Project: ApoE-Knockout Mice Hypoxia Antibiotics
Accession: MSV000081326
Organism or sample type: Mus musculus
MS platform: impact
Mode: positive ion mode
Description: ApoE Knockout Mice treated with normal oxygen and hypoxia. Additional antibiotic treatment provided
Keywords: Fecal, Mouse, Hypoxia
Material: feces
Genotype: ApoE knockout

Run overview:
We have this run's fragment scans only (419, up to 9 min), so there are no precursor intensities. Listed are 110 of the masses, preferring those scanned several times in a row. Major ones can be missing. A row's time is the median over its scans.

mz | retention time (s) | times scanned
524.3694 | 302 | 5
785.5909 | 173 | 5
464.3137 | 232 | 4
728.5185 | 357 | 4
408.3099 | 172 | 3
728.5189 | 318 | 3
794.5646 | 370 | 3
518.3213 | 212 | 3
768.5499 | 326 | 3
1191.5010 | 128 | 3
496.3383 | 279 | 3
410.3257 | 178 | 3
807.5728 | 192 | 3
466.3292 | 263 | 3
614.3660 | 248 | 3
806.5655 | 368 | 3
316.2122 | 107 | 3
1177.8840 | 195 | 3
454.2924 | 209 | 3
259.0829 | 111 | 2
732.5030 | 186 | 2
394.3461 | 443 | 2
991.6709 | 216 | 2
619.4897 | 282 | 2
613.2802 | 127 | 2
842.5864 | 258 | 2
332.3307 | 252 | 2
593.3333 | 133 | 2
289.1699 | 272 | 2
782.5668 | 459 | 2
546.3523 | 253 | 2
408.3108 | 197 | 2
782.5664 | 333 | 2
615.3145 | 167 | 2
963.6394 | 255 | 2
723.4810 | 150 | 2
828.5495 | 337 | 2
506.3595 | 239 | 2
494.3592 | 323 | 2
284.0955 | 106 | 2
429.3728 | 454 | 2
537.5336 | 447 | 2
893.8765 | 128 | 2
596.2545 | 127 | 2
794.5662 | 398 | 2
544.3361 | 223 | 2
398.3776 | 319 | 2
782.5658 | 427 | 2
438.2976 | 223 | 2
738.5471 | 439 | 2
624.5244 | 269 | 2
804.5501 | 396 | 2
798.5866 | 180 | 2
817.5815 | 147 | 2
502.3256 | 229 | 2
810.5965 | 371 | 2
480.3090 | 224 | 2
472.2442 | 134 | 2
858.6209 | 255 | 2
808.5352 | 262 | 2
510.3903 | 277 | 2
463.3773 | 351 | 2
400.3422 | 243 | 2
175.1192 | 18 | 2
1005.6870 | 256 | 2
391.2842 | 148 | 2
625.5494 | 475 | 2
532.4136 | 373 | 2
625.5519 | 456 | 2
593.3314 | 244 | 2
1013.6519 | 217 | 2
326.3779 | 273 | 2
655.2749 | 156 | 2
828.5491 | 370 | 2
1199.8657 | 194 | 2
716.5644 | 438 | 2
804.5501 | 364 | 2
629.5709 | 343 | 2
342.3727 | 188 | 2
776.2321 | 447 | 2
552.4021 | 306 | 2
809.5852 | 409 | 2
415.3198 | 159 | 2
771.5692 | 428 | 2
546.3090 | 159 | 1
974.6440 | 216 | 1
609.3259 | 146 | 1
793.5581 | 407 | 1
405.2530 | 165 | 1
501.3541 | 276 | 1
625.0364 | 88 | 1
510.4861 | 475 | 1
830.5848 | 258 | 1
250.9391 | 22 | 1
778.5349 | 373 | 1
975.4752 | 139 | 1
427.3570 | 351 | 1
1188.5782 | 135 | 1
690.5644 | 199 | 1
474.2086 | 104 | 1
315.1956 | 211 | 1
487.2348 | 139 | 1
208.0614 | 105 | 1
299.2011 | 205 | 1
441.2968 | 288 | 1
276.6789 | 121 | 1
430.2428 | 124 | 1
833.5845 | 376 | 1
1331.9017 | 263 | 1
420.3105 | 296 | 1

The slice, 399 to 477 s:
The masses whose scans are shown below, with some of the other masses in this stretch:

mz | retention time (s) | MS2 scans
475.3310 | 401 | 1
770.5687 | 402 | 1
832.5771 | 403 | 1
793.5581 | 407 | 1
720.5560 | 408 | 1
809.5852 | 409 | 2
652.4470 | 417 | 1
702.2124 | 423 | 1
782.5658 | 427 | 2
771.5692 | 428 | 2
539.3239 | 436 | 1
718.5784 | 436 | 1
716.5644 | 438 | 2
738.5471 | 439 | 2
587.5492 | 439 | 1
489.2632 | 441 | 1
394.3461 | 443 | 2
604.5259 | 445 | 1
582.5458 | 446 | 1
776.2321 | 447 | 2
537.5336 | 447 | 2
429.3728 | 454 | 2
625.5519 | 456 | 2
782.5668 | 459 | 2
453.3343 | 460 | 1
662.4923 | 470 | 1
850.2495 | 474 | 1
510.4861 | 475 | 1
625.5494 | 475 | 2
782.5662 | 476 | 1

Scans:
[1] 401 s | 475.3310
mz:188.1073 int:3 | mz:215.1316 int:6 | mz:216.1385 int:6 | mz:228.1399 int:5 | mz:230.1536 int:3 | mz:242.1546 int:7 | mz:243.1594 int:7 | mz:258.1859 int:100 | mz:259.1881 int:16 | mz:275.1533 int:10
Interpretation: Ion formula probably C31H43N2O2+. A better scan would help confirm this.
Assigned peaks: 275.1533 = C19H19N2+; 258.1859 = C17H24NO+; 242.1546 = C16H20NO+; 228.1399 = C15H18NO+; 216.1385 = C14H18NO+

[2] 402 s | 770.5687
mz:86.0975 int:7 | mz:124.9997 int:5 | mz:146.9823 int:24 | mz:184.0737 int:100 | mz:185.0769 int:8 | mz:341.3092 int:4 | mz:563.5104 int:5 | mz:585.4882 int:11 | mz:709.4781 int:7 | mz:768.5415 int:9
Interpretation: Ion C43H81NO8P+, likely [M+H]+ of C43H80NO8P; structure open.
Assigned peaks: 585.4882 = C38H65O4+; 184.0737 = C5H15NO4P+; 124.9997 = C2H6O4P+; 86.0975 = C5H12N+

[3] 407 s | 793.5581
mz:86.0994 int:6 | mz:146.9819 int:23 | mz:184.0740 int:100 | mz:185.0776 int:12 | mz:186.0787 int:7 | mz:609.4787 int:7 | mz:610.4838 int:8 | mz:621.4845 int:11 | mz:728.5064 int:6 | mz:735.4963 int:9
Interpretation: Ion formula probably C45H79NO8P+.

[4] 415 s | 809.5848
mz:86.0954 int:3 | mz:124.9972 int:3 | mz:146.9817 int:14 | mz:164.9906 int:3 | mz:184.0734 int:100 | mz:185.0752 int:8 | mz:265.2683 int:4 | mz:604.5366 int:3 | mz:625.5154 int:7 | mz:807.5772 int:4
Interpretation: Ion formula probably C45H82N2O8P+. A better scan would help confirm this.
Assigned peaks: 184.0734 = C5H15NO4P+

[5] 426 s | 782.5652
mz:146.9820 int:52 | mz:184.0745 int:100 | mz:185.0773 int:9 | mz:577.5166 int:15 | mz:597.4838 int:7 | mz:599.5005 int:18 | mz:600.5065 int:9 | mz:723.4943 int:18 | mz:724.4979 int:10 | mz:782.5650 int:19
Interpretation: Ion formula C42H82NNaO8P+; adduct and structure open.
Assigned peaks: 782.5650 = C42H82NNaO8P+ (precursor); 723.4943 = C39H73NaO8P+ loss of C3H9N; 600.5065 = C33H72NNaO4P+ loss of C9H10O4; 146.9820 = C2H5NaO4P+

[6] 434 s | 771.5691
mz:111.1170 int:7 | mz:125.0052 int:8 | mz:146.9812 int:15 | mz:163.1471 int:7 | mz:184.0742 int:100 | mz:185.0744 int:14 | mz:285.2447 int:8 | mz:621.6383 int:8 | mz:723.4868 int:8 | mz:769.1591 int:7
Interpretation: Ion formula probably C43H81NO8P+. The selected precursor is its M+1 isotope peak.

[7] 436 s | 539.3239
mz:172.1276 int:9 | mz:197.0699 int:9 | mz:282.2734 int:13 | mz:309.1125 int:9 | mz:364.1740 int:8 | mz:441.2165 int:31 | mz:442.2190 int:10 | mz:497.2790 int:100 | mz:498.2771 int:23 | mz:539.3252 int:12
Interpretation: Ion formula probably C31H49NaO4P+. Another ion of the same compound would help confirm this.
Assigned peaks: 539.3252 = C31H49NaO4P+ (precursor); 497.2790 = C28H43NaO4P+ loss of C3H6; 441.2165 = C24H35NaO4P+ loss of C7H14

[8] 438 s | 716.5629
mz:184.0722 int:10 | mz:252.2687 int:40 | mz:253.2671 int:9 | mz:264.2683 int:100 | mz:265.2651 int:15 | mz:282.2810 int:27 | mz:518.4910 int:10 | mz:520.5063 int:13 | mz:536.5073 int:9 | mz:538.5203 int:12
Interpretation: Tentatively the lipid HexCer 34:1;O3 (C40H77NO9, [M+H]+).
Assigned peaks: 538.5203 = C34H68NO3+ loss of C6H10O6; 536.5073 = C34H66NO3+ loss of C6H12O6; 520.5063 = C34H66NO2+ loss of C6H12O7; 518.4910 = C34H64NO2+ loss of C6H14O7; 282.2810 = C18H36NO+; 264.2683 = C18H34N+; 252.2687 = C17H34N+

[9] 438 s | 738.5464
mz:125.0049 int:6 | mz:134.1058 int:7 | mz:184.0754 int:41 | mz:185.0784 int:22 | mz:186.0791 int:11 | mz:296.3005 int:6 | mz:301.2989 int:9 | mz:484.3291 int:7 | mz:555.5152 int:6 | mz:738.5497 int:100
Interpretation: Comes out with scan 8, and together they fit one molecule, C40H77NO9, as [M+H]+ there and [M+Na]+ here. Going by this scan only: Lipid: PC O-34:5 (C42H76NO7P, [M+H]+).
Assigned peaks: 738.5497 = C42H77NO7P+ (precursor); 555.5152 = C38H67O2+ loss of C4H10NO5P; 184.0754 = C12H10NO+

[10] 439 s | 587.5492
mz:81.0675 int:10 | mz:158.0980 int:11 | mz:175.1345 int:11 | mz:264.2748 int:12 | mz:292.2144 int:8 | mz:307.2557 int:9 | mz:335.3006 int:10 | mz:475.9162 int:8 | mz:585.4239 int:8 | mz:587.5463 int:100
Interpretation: Ion formula probably C36H72N2NaO2+. Another ion of the same compound would help confirm this.

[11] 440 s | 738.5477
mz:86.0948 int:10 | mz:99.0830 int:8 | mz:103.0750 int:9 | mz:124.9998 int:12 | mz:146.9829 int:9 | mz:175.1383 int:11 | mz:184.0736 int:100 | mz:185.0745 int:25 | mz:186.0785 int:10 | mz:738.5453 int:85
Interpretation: Appears at about the same time as scan 8, and together they fit one molecule, C40H77NO9, as [M+H]+ there and [M+Na]+ here. From this scan alone: Tentatively the lipid PC O-34:5 (C42H76NO7P, [M+H]+). A better scan would help confirm this.
Assigned peaks: 738.5453 = C42H77NO7P+ (precursor); 184.0736 = C5H15NO4P+; 124.9998 = C2H6O4P+; 103.0750 = C5H11O2+

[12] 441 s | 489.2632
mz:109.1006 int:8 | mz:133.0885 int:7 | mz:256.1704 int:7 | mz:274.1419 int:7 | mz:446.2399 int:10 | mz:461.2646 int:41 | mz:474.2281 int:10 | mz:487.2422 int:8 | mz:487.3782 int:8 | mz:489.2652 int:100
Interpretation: Ion formula probably C32H33N4O+. A better scan would help confirm this.

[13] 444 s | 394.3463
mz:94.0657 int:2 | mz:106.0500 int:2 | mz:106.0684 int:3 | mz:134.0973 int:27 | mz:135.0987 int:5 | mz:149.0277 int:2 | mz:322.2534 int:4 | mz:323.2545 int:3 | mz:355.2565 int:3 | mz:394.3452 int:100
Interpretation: Ion C28H44N+, likely [M+H]+ of C28H43N; structure open. A better scan would help confirm this.
Assigned peaks: 394.3452 = C28H44N+ (precursor); 322.2534 = C23H32N+ loss of C5H12; 134.0973 = C9H12N+; 94.0657 = C6H8N+

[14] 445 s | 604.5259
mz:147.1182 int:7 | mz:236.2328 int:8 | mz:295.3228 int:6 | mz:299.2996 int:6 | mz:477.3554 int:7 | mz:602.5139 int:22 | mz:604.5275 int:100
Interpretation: Ion formula probably C36H71NNaO4+. Another ion of the same compound would help confirm this.

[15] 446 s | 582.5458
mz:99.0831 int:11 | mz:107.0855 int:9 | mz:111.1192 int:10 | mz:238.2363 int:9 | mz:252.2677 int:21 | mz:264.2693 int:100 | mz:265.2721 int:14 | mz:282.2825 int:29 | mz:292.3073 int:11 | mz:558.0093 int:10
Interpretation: Likely the lipid Cer 36:1;O3 (C36H71NO4, [M+H]+).
Assigned peaks: 264.2693 = C18H34N+; 252.2677 = C17H34N+; 107.0855 = C8H11+

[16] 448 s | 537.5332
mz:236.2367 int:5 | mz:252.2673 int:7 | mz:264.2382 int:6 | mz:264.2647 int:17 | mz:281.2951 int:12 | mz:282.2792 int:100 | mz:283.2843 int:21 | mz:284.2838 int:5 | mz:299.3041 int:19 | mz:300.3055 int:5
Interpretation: Ion formula probably C34H69N2O2+.
Assigned peaks: 299.3041 = C18H39N2O+; 282.2792 = C18H36NO+; 281.2951 = C18H37N2+; 252.2673 = C17H34N+; 236.2367 = C16H30N+
Chance of each structure for C34H68N2O2 [M+H]+: N-[2-(hexadecanoylamino)ethyl]hexadecanamide, CCCCCCCCCCCCCCCC(=O)NCCNC(=O)CCCCCCCCCCCCCCC: 33%; N-(2-aminoethyl)-N-hexadecanoylhexadecanamide, CCCCCCCCCCCCCCCC(=O)N(CCN)C(=O)CCCCCCCCCCCCCCC: 4%; none of these: 63%

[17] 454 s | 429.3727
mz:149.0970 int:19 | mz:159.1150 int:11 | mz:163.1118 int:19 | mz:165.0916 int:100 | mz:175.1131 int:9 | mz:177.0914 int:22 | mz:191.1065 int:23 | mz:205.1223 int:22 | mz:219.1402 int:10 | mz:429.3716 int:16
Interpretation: Ion C29H49O2+, likely [M+H]+ of C29H48O2; structure open.
Assigned peaks: 429.3716 = C29H49O2+ (precursor); 205.1223 = C13H17O2+; 191.1065 = C12H15O2+; 177.0914 = C11H13O2+; 175.1131 = C12H15O+; 165.0916 = C10H13O2+; 163.1118 = C11H15O+; 149.0970 = C10H13O+

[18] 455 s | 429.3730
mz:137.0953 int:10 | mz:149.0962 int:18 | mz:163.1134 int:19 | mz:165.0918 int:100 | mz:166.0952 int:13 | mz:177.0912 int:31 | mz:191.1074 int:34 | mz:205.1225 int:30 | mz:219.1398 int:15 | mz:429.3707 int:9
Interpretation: Ion formula C29H49O2+; adduct and structure open.
Assigned peaks: 429.3707 = C29H49O2+ (precursor); 219.1398 = C14H19O2+; 205.1225 = C13H17O2+; 191.1074 = C12H15O2+; 177.0912 = C11H13O2+; 165.0918 = C10H13O2+; 149.0962 = C10H13O+; 137.0953 = C9H13O+
Chance of each structure: Cc1c(C)c2c(c(C)c1O)C=CC(C)(CCCC(C)CCCC(C)CCCC(C)C)O2 as [M+H]+: 12%; Tocopherylquinone, CC1=C(C)C(=O)C(CCC(C)(O)CCCC(C)CCCC(C)CCCC(C)C)=C(C)C1=O as [M+H-H2O]+: 9%; Cc1c(C)c2c(c(C)c1O)CCC(C)(CCCC(C)CCCC(C)CCCC(C)(C)O)O2 as [M+H-H2O]+: 4%; 13-hydroxy-alpha-tocopherol, Cc1c(C)c2c(c(C)c1O)CCC(C)(CCCC(C)CCCC(C)CCCC(C)CO)O2 as [M+H-H2O]+: 3%; none of these: 72%

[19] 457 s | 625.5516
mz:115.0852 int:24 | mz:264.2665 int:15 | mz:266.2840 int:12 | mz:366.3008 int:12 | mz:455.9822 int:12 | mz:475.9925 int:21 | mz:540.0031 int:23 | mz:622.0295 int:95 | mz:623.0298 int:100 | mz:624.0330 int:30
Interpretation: Ion formula probably C37H73N2O5+. A better scan would help confirm this. Some main peaks are unassigned, so the spectrum may be mixed.

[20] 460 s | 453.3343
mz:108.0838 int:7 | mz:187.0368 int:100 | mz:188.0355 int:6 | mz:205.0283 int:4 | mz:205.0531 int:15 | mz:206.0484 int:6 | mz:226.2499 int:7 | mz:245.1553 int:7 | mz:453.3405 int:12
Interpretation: Ion formula probably C28H46NaO3+. Another ion of the same compound would help confirm this.
Assigned peaks: 245.1553 = C16H21O2+; 187.0368 = C9H8NaO3+

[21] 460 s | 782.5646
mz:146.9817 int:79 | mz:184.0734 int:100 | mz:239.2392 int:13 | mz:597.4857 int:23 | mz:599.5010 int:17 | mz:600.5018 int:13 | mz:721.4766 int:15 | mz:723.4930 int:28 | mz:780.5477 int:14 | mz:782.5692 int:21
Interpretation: Ion formula probably C42H82NNaO8P+. Likely class: Glycerophospholipids.
Assigned peaks: 782.5692 = C42H82NNaO8P+ (precursor); 723.4930 = C39H73NaO8P+ loss of C3H9N; 146.9817 = C2H5NaO4P+

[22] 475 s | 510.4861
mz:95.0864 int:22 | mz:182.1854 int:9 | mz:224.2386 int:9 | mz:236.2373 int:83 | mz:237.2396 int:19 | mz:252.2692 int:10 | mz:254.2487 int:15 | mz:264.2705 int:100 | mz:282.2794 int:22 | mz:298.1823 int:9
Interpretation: Lipid: Cer 32:1;O2 (C32H63NO3, [M+H]+).
Assigned peaks: 282.2794 = C18H36NO+; 264.2705 = C18H34N+; 254.2487 = C16H32NO+; 252.2692 = C17H34N+; 236.2373 = C16H30N+; 224.2386 = C15H30N+; 95.0864 = C7H11+

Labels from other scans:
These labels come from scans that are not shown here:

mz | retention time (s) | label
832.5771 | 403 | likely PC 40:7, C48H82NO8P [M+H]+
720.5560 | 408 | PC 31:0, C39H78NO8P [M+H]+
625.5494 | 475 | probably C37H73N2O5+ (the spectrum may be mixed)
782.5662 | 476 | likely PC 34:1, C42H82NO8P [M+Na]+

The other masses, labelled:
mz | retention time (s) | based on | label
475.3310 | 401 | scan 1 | tentatively C31H43N2O2+
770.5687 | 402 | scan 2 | probably C43H80NO8P [M+H]+
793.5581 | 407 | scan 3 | perhaps an isotope peak of C45H79NO8P+
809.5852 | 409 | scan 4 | tentatively C45H82N2O8P+
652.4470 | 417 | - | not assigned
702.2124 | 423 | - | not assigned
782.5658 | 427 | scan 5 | C42H82NNaO8P+
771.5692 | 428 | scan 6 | perhaps an isotope peak of C43H81NO8P+
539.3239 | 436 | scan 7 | tentatively C31H49NaO4P+
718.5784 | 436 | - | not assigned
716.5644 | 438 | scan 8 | tentatively HexCer 34:1;O3, C40H77NO9 [M+H]+
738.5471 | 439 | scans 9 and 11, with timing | PC O-34:5, C42H76NO7P [M+H]+, though it may just be [M+Na]+ of the molecule that gives 716.5644 (tentatively HexCer 34:1;O3)
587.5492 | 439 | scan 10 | tentatively C36H72N2NaO2+
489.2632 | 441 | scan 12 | tentatively C32H33N4O+
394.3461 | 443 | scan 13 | probably C28H43N [M+H]+
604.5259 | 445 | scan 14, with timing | probably [M+Na]+ of the molecule that gives 582.5458 (likely Cer 36:1;O3)
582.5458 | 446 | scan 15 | likely Cer 36:1;O3, C36H71NO4 [M+H]+
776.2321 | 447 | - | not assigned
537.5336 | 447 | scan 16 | tentatively C34H69N2O2+
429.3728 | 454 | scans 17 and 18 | probably C29H48O2 [M+H]+
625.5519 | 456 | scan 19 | tentatively C37H73N2O5+ (the spectrum may be mixed)
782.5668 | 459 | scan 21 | tentatively C42H82NNaO8P+
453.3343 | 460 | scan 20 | tentatively C28H46NaO3+
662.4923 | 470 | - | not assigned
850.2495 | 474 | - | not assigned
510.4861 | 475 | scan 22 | Cer 32:1;O2, C32H63NO3 [M+H]+

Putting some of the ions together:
- At 446 s, 2 masses probably come from one molecule, likely Cer 36:1;O3 (C36H71NO4): 582.5458 [M+H]+ and 604.5259 [M+Na]+.